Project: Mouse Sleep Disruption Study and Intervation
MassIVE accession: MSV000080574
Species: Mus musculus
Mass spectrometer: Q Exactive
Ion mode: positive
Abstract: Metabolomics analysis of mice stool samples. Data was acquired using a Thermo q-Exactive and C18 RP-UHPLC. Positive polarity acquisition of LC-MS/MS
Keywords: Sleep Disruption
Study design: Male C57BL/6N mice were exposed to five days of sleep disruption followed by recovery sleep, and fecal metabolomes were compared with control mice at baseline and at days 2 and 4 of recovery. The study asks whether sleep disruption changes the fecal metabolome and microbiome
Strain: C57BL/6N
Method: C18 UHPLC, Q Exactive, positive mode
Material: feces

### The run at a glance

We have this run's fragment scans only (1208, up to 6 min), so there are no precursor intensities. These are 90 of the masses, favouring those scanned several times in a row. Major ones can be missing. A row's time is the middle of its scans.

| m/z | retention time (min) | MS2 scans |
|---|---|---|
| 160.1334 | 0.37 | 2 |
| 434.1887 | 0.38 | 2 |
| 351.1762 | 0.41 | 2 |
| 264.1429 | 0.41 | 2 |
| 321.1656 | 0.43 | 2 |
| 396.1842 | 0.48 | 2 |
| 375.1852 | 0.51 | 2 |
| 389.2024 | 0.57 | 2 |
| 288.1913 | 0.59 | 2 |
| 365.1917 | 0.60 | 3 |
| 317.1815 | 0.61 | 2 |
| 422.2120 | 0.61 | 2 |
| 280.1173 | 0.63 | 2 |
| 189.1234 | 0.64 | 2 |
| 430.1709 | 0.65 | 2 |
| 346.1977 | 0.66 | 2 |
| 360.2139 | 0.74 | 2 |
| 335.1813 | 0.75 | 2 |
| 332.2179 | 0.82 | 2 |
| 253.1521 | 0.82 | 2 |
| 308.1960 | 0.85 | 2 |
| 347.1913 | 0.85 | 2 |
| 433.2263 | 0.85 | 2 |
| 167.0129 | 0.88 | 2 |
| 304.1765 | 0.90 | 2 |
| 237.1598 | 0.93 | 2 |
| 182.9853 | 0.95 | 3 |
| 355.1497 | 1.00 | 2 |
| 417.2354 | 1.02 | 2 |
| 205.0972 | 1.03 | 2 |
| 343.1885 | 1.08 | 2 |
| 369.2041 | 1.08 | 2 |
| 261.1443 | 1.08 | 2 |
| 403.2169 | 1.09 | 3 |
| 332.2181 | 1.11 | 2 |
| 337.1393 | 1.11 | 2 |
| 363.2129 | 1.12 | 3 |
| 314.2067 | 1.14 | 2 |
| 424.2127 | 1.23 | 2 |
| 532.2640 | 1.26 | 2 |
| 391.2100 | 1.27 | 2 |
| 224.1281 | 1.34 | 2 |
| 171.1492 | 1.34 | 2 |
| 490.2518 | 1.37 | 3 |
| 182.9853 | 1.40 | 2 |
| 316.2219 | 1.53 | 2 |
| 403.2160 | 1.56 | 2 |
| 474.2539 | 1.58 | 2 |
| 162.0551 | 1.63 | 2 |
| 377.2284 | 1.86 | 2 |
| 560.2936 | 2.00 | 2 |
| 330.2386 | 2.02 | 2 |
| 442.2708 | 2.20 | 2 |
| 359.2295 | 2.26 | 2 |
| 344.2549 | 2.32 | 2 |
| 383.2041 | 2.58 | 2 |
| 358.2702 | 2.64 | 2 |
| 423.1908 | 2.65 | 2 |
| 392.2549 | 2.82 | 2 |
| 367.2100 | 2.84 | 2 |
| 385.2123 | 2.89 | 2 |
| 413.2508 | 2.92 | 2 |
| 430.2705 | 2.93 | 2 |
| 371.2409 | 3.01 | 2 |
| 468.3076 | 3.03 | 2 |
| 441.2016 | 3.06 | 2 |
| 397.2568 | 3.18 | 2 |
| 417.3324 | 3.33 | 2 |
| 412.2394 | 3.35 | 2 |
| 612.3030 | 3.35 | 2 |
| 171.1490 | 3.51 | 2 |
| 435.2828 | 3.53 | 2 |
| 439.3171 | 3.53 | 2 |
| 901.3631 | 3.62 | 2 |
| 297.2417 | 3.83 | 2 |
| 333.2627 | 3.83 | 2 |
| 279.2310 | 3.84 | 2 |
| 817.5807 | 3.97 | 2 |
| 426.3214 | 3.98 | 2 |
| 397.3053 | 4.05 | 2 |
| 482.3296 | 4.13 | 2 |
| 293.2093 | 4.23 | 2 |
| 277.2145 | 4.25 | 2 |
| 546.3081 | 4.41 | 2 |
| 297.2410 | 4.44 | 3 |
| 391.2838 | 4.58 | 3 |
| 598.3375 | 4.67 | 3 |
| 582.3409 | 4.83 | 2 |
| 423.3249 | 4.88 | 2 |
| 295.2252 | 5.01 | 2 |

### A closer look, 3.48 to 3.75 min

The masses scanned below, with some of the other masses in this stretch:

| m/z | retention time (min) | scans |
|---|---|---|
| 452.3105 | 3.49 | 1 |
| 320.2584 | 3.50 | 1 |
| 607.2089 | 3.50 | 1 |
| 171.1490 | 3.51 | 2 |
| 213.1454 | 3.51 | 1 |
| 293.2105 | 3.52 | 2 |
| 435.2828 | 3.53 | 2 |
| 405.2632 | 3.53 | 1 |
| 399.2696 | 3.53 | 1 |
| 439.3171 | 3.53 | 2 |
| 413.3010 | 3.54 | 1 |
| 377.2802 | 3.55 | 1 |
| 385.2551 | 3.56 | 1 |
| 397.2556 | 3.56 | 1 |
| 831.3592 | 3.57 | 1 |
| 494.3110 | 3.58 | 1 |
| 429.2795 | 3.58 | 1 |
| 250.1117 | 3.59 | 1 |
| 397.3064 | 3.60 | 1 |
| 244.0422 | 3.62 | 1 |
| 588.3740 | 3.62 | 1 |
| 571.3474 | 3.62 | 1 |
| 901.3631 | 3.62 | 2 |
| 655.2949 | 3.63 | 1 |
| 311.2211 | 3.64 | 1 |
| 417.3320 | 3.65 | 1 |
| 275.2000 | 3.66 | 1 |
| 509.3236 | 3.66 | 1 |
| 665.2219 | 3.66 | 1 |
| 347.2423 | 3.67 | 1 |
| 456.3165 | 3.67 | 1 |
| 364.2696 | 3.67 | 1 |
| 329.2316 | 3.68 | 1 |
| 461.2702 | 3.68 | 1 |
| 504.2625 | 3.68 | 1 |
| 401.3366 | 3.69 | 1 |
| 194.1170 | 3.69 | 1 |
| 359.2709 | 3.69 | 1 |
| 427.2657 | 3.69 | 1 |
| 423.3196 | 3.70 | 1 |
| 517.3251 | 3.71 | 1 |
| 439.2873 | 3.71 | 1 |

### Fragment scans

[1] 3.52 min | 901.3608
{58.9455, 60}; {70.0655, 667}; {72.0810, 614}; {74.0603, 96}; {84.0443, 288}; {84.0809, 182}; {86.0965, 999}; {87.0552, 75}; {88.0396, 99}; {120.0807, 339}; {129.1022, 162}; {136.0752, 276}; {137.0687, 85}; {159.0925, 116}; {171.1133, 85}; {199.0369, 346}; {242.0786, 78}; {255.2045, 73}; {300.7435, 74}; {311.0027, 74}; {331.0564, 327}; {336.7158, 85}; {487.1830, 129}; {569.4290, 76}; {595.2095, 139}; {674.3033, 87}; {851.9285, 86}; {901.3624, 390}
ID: Low-mass fragments fit 88.0396 C3H6NO2+, 87.0552 C3H7N2O+, 86.0965 C5H12N+, 84.0809 C5H10N+, 84.0443 C4H6NO+, 74.0603 C3H8NO+, 72.0810 C4H10N+, 70.0655 C4H8N+. Formula: undetermined. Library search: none.

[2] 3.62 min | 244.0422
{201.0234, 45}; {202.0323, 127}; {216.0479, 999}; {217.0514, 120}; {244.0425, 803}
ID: C13H10NO2S+; most likely C13H9NO2S as [M+H]+. No structure assigned. (p = 0.72).
Peaks: 202.0323: C11H8NOS+ (loss of C2H2O); 216.0479: C12H10NOS+ (loss of CO); 244.0425: C13H10NO2S+ precursor

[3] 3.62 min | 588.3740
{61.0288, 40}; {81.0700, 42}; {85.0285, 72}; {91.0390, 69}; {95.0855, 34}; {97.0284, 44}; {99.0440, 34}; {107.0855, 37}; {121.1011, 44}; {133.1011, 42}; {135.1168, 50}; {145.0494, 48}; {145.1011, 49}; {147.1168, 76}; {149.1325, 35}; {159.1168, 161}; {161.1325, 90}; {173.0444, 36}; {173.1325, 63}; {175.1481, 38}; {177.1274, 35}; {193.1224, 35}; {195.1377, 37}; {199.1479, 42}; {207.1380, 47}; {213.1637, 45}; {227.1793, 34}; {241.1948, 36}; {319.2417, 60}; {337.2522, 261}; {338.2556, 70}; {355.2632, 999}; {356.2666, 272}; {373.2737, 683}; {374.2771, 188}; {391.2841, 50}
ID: C30H54NO10+; most likely C30H50O10 as [M+NH4]+. No structure assigned. Much of the strong signal is not assigned to this ion.

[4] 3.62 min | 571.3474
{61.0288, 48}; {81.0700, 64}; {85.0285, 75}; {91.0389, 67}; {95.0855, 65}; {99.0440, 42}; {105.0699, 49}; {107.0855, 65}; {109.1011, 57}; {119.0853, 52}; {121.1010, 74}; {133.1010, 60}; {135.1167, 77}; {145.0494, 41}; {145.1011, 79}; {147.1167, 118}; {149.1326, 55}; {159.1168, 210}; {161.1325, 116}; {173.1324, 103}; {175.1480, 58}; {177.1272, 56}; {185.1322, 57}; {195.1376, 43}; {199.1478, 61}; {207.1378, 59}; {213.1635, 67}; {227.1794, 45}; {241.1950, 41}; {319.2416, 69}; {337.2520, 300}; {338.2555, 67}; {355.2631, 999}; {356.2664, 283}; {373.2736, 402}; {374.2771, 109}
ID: Comes out with scan 3, and together they fit one molecule, C30H50O10, as [M+NH4]+ there and [M+H]+ here. So this ion is probably C30H51O10+.

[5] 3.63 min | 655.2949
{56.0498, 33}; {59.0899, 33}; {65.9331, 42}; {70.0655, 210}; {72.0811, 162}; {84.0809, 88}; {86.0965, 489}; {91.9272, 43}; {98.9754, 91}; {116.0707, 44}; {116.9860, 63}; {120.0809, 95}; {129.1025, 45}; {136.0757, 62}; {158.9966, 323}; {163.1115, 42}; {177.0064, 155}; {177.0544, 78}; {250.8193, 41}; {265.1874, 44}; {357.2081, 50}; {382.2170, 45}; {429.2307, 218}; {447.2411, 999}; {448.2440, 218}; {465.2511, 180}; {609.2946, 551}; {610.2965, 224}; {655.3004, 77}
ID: Low-mass fragments fit 86.0965 C5H12N+, 84.0809 C5H10N+, 72.0811 C4H10N+, 70.0655 C4H8N+. Formula: undetermined. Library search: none.

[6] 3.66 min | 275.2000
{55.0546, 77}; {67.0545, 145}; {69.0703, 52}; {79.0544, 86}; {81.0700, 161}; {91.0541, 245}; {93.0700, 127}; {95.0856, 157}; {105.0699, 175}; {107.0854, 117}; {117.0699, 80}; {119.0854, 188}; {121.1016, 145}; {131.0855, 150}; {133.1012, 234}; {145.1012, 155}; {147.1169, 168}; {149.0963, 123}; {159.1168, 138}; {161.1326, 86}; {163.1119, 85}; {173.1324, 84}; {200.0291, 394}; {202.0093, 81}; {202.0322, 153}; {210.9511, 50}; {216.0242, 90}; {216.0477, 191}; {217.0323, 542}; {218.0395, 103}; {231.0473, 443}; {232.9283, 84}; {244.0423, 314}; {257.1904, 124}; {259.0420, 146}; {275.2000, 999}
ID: Composition C18H27O2+; not identified further. (p = 0.99).
Peaks: 55.0546: C4H7+; 67.0545: C5H7+; 69.0703: C5H9+; 79.0544: C6H7+; 81.0700: C6H9+; 91.0541: C7H7+; 93.0700: C7H9+; 95.0856: C7H11+; 105.0699: C8H9+; 107.0854: C8H11+; 117.0699: C9H9+; 119.0854: C9H11+; 121.1016: C9H13+; 131.0855: C10H11+; 133.1012: C10H13+; 145.1012: C11H13+; 147.1169: C11H15+; 149.0963: C10H13O+; 159.1168: C12H15+; 161.1326: C12H17+; 163.1119: C11H15O+; 173.1324: C13H17+; 257.1904: C18H25O+ (loss of H2O); 275.2000: C18H27O2+ precursor

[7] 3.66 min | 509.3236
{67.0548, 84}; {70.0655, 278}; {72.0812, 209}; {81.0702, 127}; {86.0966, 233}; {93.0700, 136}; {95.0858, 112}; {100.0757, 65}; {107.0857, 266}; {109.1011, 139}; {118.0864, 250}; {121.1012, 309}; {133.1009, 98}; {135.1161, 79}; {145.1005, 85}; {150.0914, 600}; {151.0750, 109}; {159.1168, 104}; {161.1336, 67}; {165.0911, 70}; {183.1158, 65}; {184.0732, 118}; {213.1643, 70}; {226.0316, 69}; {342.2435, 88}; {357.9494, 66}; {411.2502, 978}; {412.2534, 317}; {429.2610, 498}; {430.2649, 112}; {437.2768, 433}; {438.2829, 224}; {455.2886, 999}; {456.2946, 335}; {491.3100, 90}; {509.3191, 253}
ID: Ion formula probably C27H45N2O7+. This scan alone may not settle the call. (p = 0.71).
Peaks: 67.0548: C5H7+; 70.0655: C4H8N+; 72.0812: C4H10N+; 81.0702: C6H9+; 86.0966: C5H12N+; 93.0700: C7H9+; 95.0858: C7H11+; 100.0757: C5H10NO+; 107.0857: C8H11+; 109.1011: C8H13+; 118.0864: C5H12NO2+; 121.1012: C9H13+; 133.1009: C10H13+; 135.1161: C10H15+; 145.1005: C11H13+; 150.0914: C9H12NO+; 151.0750: C9H11O2+; 159.1168: C12H15+; 161.1336: C12H17+; 165.0911: C10H13O2+; 183.1158: C14H15+; 213.1643: C16H21+; 342.2435: C22H32NO2+; 438.2829: C24H40NO6+ (loss of C3H5NO); 455.2886: C27H39N2O4+ (loss of 3 H2O); 491.3100: C27H43N2O6+ (loss of H2O); 509.3191: C27H45N2O7+ precursor

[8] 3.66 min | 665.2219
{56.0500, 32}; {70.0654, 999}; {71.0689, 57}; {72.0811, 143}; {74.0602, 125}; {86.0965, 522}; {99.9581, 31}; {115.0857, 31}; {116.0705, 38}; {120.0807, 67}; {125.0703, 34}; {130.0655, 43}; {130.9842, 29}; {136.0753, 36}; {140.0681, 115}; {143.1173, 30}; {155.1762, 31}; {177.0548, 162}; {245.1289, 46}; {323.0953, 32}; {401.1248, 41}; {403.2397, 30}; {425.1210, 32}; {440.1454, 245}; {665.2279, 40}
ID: Low-mass fragments fit 86.0965 C5H12N+, 74.0602 C3H8NO+, 72.0811 C4H10N+, 70.0654 C4H8N+. Formula: undetermined. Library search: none.

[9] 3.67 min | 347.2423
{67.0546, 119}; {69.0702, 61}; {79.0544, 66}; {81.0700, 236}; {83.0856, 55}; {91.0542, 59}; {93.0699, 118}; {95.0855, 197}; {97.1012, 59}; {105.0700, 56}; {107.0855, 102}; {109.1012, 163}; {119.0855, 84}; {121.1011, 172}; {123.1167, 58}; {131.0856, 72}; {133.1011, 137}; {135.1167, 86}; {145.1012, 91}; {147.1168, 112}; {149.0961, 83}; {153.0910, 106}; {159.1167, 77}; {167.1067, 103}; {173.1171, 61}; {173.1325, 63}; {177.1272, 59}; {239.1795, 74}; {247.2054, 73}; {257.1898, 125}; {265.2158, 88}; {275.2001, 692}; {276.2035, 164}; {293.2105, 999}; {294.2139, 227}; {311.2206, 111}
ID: C18H35O6+; most likely C18H34O6 as [M+H]+. No structure assigned. (p = 1.00). Class: Fatty Acyls.
Peaks: 67.0546: C5H7+; 69.0702: C5H9+; 79.0544: C6H7+; 81.0700: C6H9+; 83.0856: C6H11+; 91.0542: C7H7+; 93.0699: C7H9+; 95.0855: C7H11+; 97.1012: C7H13+; 105.0700: C8H9+; 107.0855: C8H11+; 109.1012: C8H13+; 119.0855: C9H11+; 121.1011: C9H13+; 123.1167: C9H15+; 131.0856: C10H11+; 133.1011: C10H13+; 135.1167: C10H15+; 145.1012: C11H13+; 147.1168: C11H15+; 149.0961: C10H13O+; 153.0910: C9H13O2+; 159.1167: C12H15+; 167.1067: C10H15O2+; 173.1171: C9H17O3+; 173.1325: C13H17+; 177.1272: C12H17O+; 247.2054: C17H27O+; 257.1898: C18H25O+; 265.2158: C17H29O2+; 275.2001: C18H27O2+; 293.2105: C18H29O3+ (loss of 3 H2O); 311.2206: C18H31O4+ (loss of 2 H2O)

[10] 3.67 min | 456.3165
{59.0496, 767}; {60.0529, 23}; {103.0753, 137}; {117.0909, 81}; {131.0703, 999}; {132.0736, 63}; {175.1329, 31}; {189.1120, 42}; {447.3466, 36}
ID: C21H46NO9+; most likely C21H42O9 as [M+NH4]+. No structure assigned. This scan alone may not settle the call. (p = 0.92).
Candidates for C21H42O9 [M+NH4]+, with the chance of each: CC(O)COC(C)COC(C)COC(C)COC(C)COC(C)COC(C)C(=O)O (in silico) (14%); CC(O)COC(C)COC(C)COC(C)COC(C)COC(C)COCCC(=O)O (4%); something else (82%)
Peaks: 59.0496: C3H7O+; 103.0753: C5H11O2+; 117.0909: C6H13O2+; 131.0703: C6H11O3+; 189.1120: C9H17O4+

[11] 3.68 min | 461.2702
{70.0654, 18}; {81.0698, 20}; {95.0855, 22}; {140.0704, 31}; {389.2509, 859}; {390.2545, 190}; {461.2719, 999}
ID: Elutes with scan 10, and together they fit one molecule, C21H42O9, as [M+NH4]+ there and [M+Na]+ here. [M+Na]+ of C21H42O9; a weak lead is CCCCCCOCCOCCOCCOCCOCCOCCOCCC(=O)O or something close to it. (p = 0.51). Class: Carboxylic acids and derivatives.
Candidates for C21H42O9 [M+Na]+, with the chance of each: CCCCCCOCCOCCOCCOCCOCCOCCOCCC(=O)O (38%); CC(O)COC(C)COC(C)COC(C)COC(C)COC(C)COCCC(=O)O (17%); CC(O)COC(C)COC(C)COC(C)COC(C)COC(C)COC(C)C(=O)O (in silico) (3%); something else (42%)

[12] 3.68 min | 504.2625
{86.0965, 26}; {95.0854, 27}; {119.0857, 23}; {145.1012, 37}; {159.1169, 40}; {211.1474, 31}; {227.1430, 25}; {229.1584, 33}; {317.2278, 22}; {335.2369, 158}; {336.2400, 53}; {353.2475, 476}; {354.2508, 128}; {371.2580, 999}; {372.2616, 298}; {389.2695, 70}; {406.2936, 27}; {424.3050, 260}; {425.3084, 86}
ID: Ion formula probably C24H42NO8S+.

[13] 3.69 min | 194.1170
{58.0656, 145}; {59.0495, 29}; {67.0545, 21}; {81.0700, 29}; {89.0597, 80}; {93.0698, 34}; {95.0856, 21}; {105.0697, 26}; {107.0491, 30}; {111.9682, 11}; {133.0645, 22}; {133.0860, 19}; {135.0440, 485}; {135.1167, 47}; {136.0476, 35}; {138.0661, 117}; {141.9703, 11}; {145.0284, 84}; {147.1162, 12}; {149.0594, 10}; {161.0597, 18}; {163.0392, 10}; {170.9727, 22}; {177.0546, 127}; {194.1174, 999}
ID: Composition C11H16NO2+; not identified further. (p = 1.00).
Candidates for C11H16NO2 [M]+, with the chance of each: (4-carboxyphenyl)methyl-trimethylazanium, C[N+](C)(C)Cc1ccc(C(=O)O)cc1 (15%); something else (85%)
Peaks: 58.0656: C3H8N+; 59.0495: C3H7O+; 67.0545: C5H7+; 81.0700: C6H9+; 93.0698: C7H9+; 95.0856: C7H11+ (loss of C4H5NO2); 105.0697: C8H9+ (loss of C3H7NO2); 107.0491: C7H7O+ (loss of C4H9NO); 133.0645: C9H9O+ (loss of C2H7NO); 135.0440: C8H7O2+ (loss of C3H9N); 135.1167: C10H15+ (loss of CHNO2); 194.1174: C11H16NO2+ precursor

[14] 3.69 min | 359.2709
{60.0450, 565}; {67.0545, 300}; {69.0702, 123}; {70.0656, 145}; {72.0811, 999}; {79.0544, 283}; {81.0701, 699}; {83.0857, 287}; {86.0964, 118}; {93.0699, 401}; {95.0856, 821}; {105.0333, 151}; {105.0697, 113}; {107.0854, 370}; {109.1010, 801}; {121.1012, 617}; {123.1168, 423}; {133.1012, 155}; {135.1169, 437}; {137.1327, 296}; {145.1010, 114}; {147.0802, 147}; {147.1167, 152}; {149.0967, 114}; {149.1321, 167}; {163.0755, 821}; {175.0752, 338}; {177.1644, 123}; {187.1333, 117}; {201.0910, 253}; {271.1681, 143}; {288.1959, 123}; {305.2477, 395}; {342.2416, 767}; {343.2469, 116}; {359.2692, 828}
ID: Ion formula probably C22H35N2O2+. (p = 0.54).
Peaks: 60.0450: C2H6NO+; 67.0545: C5H7+; 69.0702: C5H9+; 70.0656: C4H8N+; 72.0811: C4H10N+; 79.0544: C6H7+; 81.0701: C6H9+; 83.0857: C6H11+; 86.0964: C5H12N+; 93.0699: C7H9+; 95.0856: C7H11+; 105.0333: C7H5O+; 105.0697: C8H9+; 107.0854: C8H11+; 109.1010: C8H13+; 121.1012: C9H13+; 123.1168: C9H15+; 133.1012: C10H13+; 135.1169: C10H15+; 137.1327: C10H17+; 145.1010: C11H13+; 147.0802: C10H11O+; 147.1167: C11H15+; 149.0967: C10H13O+; 149.1321: C11H17+; 163.0755: C10H11O2+; 175.0752: C11H11O2+; 177.1644: C13H21+; 201.0910: C13H13O2+; 271.1681: C18H23O2+ (loss of C4H12N2); 288.1959: C18H26NO2+ (loss of C4H9N); 305.2477: C20H33O2+ (loss of C2H2N2); 342.2416: C22H32NO2+ (loss of NH3); 359.2692: C22H35N2O2+ precursor

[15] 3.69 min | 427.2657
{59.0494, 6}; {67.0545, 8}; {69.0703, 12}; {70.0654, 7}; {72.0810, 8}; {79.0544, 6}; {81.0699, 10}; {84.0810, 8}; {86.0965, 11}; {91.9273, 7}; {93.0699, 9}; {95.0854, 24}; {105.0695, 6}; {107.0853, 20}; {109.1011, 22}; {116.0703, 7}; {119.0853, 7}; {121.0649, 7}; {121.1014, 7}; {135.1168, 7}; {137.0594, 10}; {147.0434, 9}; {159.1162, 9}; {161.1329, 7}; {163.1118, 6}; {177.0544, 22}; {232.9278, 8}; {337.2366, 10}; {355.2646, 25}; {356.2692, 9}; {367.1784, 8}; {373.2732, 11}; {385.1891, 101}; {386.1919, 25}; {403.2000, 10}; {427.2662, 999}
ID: Low-mass fragments fit 161.1329 C12H17+, 135.1168 C10H15+, 121.1014 C9H13+, 119.0853 C9H11+, 116.0703 C5H10NO2+, 109.1011 C8H13+, 107.0853 C8H11+, 105.0695 C8H9+, 95.0854 C7H11+, 93.0699 C7H9+, 86.0965 C5H12N+, 84.0810 C5H10N+, 81.0699 C6H9+, 79.0544 C6H7+, 72.0810 C4H10N+, 70.0654 C4H8N+, 69.0703 C5H9+, 67.0545 C5H7+, 59.0494 C3H7O+. Formula: undetermined. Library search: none.

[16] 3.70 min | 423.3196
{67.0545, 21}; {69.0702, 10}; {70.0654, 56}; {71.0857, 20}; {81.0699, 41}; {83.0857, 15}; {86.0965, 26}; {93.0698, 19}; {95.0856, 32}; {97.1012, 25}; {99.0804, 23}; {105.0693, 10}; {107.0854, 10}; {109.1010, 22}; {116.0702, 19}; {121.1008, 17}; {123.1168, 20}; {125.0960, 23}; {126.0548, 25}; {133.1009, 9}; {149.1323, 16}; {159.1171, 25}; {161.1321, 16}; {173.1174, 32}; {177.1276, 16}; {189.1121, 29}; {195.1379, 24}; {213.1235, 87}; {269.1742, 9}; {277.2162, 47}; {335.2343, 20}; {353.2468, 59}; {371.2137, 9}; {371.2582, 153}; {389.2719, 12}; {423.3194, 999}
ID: Low-mass fragments fit 161.1321 C12H17+, 159.1171 C12H15+, 149.1323 C11H17+, 133.1009 C10H13+, 123.1168 C9H15+, 121.1008 C9H13+, 116.0702 C5H10NO2+, 109.1010 C8H13+, 107.0854 C8H11+, 97.1012 C7H13+, 95.0856 C7H11+, 93.0698 C7H9+, 86.0965 C5H12N+, 83.0857 C6H11+, 81.0699 C6H9+, 71.0857 C5H11+, 70.0654 C4H8N+, 69.0702 C5H9+, 67.0545 C5H7+. Tentative formulas, best first: C24H43N2O4+, score 0.22. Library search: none.

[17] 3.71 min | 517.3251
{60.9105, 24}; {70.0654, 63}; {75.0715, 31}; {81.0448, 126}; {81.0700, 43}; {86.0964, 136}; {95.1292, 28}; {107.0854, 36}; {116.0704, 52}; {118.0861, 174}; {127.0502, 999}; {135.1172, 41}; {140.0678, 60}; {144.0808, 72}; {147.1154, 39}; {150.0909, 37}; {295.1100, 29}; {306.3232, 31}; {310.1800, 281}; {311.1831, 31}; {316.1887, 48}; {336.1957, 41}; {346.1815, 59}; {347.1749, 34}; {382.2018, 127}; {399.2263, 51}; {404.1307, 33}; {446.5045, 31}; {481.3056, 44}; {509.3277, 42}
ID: Low-mass fragments fit 144.0808 C10H10N+, 118.0861 C5H12NO2+, 116.0704 C5H10NO2+, 86.0964 C5H12N+, 81.0448 C4H5N2+, 70.0654 C4H8N+. Formula: undetermined. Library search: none.

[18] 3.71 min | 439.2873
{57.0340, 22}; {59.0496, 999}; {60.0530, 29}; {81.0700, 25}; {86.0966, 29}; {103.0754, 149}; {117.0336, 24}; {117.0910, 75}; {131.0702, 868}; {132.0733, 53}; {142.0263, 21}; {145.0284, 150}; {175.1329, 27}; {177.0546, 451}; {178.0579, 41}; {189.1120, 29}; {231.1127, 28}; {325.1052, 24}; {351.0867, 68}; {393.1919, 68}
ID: Comes out with scan 11, and the two masses fit one molecule, C21H42O9, as [M+Na]+ there and [M+H]+ here. So this ion is probably C21H43O9+.
Candidates for C21H42O9 [M+H]+, with the chance of each: CC(O)COC(C)COC(C)COC(C)COC(C)COC(C)COC(C)C(=O)O (in silico) (15%); CC(O)COC(C)COC(C)COC(C)COC(C)COC(C)COCCC(=O)O (9%); something else (76%)
Peaks: 59.0496: C3H7O+; 103.0754: C5H11O2+; 117.0910: C6H13O2+; 131.0702: C6H11O3+; 145.0284: C9H5O2+; 177.0546: C10H9O3+

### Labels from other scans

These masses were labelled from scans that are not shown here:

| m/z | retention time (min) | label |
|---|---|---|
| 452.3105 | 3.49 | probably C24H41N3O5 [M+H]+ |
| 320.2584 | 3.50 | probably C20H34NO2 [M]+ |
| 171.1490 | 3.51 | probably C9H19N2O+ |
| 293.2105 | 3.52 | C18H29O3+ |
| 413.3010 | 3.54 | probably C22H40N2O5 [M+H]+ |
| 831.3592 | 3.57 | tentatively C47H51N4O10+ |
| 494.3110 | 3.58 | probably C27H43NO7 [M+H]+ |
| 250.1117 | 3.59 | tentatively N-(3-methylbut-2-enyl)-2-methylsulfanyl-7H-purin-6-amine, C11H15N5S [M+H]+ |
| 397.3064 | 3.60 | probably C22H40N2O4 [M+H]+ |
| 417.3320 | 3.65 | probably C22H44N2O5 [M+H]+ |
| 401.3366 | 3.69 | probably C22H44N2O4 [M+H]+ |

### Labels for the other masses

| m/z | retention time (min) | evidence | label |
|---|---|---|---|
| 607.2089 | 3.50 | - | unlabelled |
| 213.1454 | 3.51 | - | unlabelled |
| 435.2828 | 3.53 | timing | probably [M+Na]+ of the molecule that gives 413.3010 (C22H40N2O5) |
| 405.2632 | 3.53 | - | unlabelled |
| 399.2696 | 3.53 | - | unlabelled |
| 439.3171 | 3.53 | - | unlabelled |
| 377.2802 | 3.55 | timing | probably [M+H-2H2O]+ of the molecule that gives 413.3010 (C22H40N2O5) |
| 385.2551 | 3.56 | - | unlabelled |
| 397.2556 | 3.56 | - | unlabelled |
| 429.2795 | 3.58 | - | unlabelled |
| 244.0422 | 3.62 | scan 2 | probably C13H9NO2S [M+H]+ |
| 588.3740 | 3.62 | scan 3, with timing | probably [M+NH4]+ of the molecule that gives 571.3474 (C30H50O10) |
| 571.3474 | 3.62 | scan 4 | probably C30H50O10 [M+H]+ (the spectrum may be mixed) |
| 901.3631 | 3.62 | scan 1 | unlabelled |
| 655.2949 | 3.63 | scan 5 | unlabelled |
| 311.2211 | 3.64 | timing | probably [M+H-2H2O]+ of the molecule that gives 347.2423 (C18H34O6) |
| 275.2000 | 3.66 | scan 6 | C18H27O2+ |
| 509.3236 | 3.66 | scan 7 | tentatively C27H45N2O7+ |
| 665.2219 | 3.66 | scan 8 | unlabelled |
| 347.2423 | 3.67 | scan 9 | probably C18H34O6 [M+H]+ |
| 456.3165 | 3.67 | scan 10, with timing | probably [M+NH4]+ of the molecule that gives 461.2702 (tentatively CCCCCCOCCOCCOCCOCCOCCOCCOCCC(=O)O or an isomer), usually a lab contaminant |
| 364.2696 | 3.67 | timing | probably [M+NH4]+ of the molecule that gives 347.2423 (C18H34O6) |
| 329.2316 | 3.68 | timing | probably [M+H-H2O]+ of the molecule that gives 347.2423 (C18H34O6) |
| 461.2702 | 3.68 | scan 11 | tentatively CCCCCCOCCOCCOCCOCCOCCOCCOCCC(=O)O or an isomer, C21H42O9 [M+Na]+, usually a lab contaminant |
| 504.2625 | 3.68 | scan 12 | tentatively C24H42NO8S+ |
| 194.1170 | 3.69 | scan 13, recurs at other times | C11H16NO2+ (perhaps background, or a peak's tail) |
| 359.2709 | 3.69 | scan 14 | tentatively C22H35N2O2+ |
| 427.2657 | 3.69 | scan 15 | unlabelled |
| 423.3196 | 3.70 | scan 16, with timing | probably [M+Na]+ of the molecule that gives 401.3366 (C22H44N2O4) |
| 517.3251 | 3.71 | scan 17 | unlabelled |
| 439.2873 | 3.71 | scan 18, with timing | probably [M+H]+ of the molecule that gives 461.2702 (tentatively CCCCCCOCCOCCOCCOCCOCCOCCOCCC(=O)O or an isomer), usually a lab contaminant |

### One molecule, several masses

- At 3.54 min, 3 masses probably come from one molecule, C22H40N2O5: 413.3010 [M+H]+, 435.2828 [M+Na]+ and 377.2802 [M+H-2H2O]+.
- At 3.62 min, 2 masses probably come from one molecule, C30H50O10: 571.3474 [M+H]+ and 588.3740 [M+NH4]+.
- At 3.67 min, 4 masses probably come from one molecule, C18H34O6: 347.2423 [M+H]+, 364.2696 [M+NH4]+, 329.2316 [M+H-H2O]+ and 311.2211 [M+H-2H2O]+.
- At 3.68 min, 3 masses probably come from one molecule, tentatively CCCCCCOCCOCCOCCOCCOCCOCCOCCC(=O)O or an isomer (C21H42O9), usually a lab contaminant: 461.2702 [M+Na]+, 439.2873 [M+H]+ and 456.3165 [M+NH4]+.
- At 3.69 min, 2 masses probably come from one molecule, C22H44N2O4: 401.3366 [M+H]+ and 423.3196 [M+Na]+.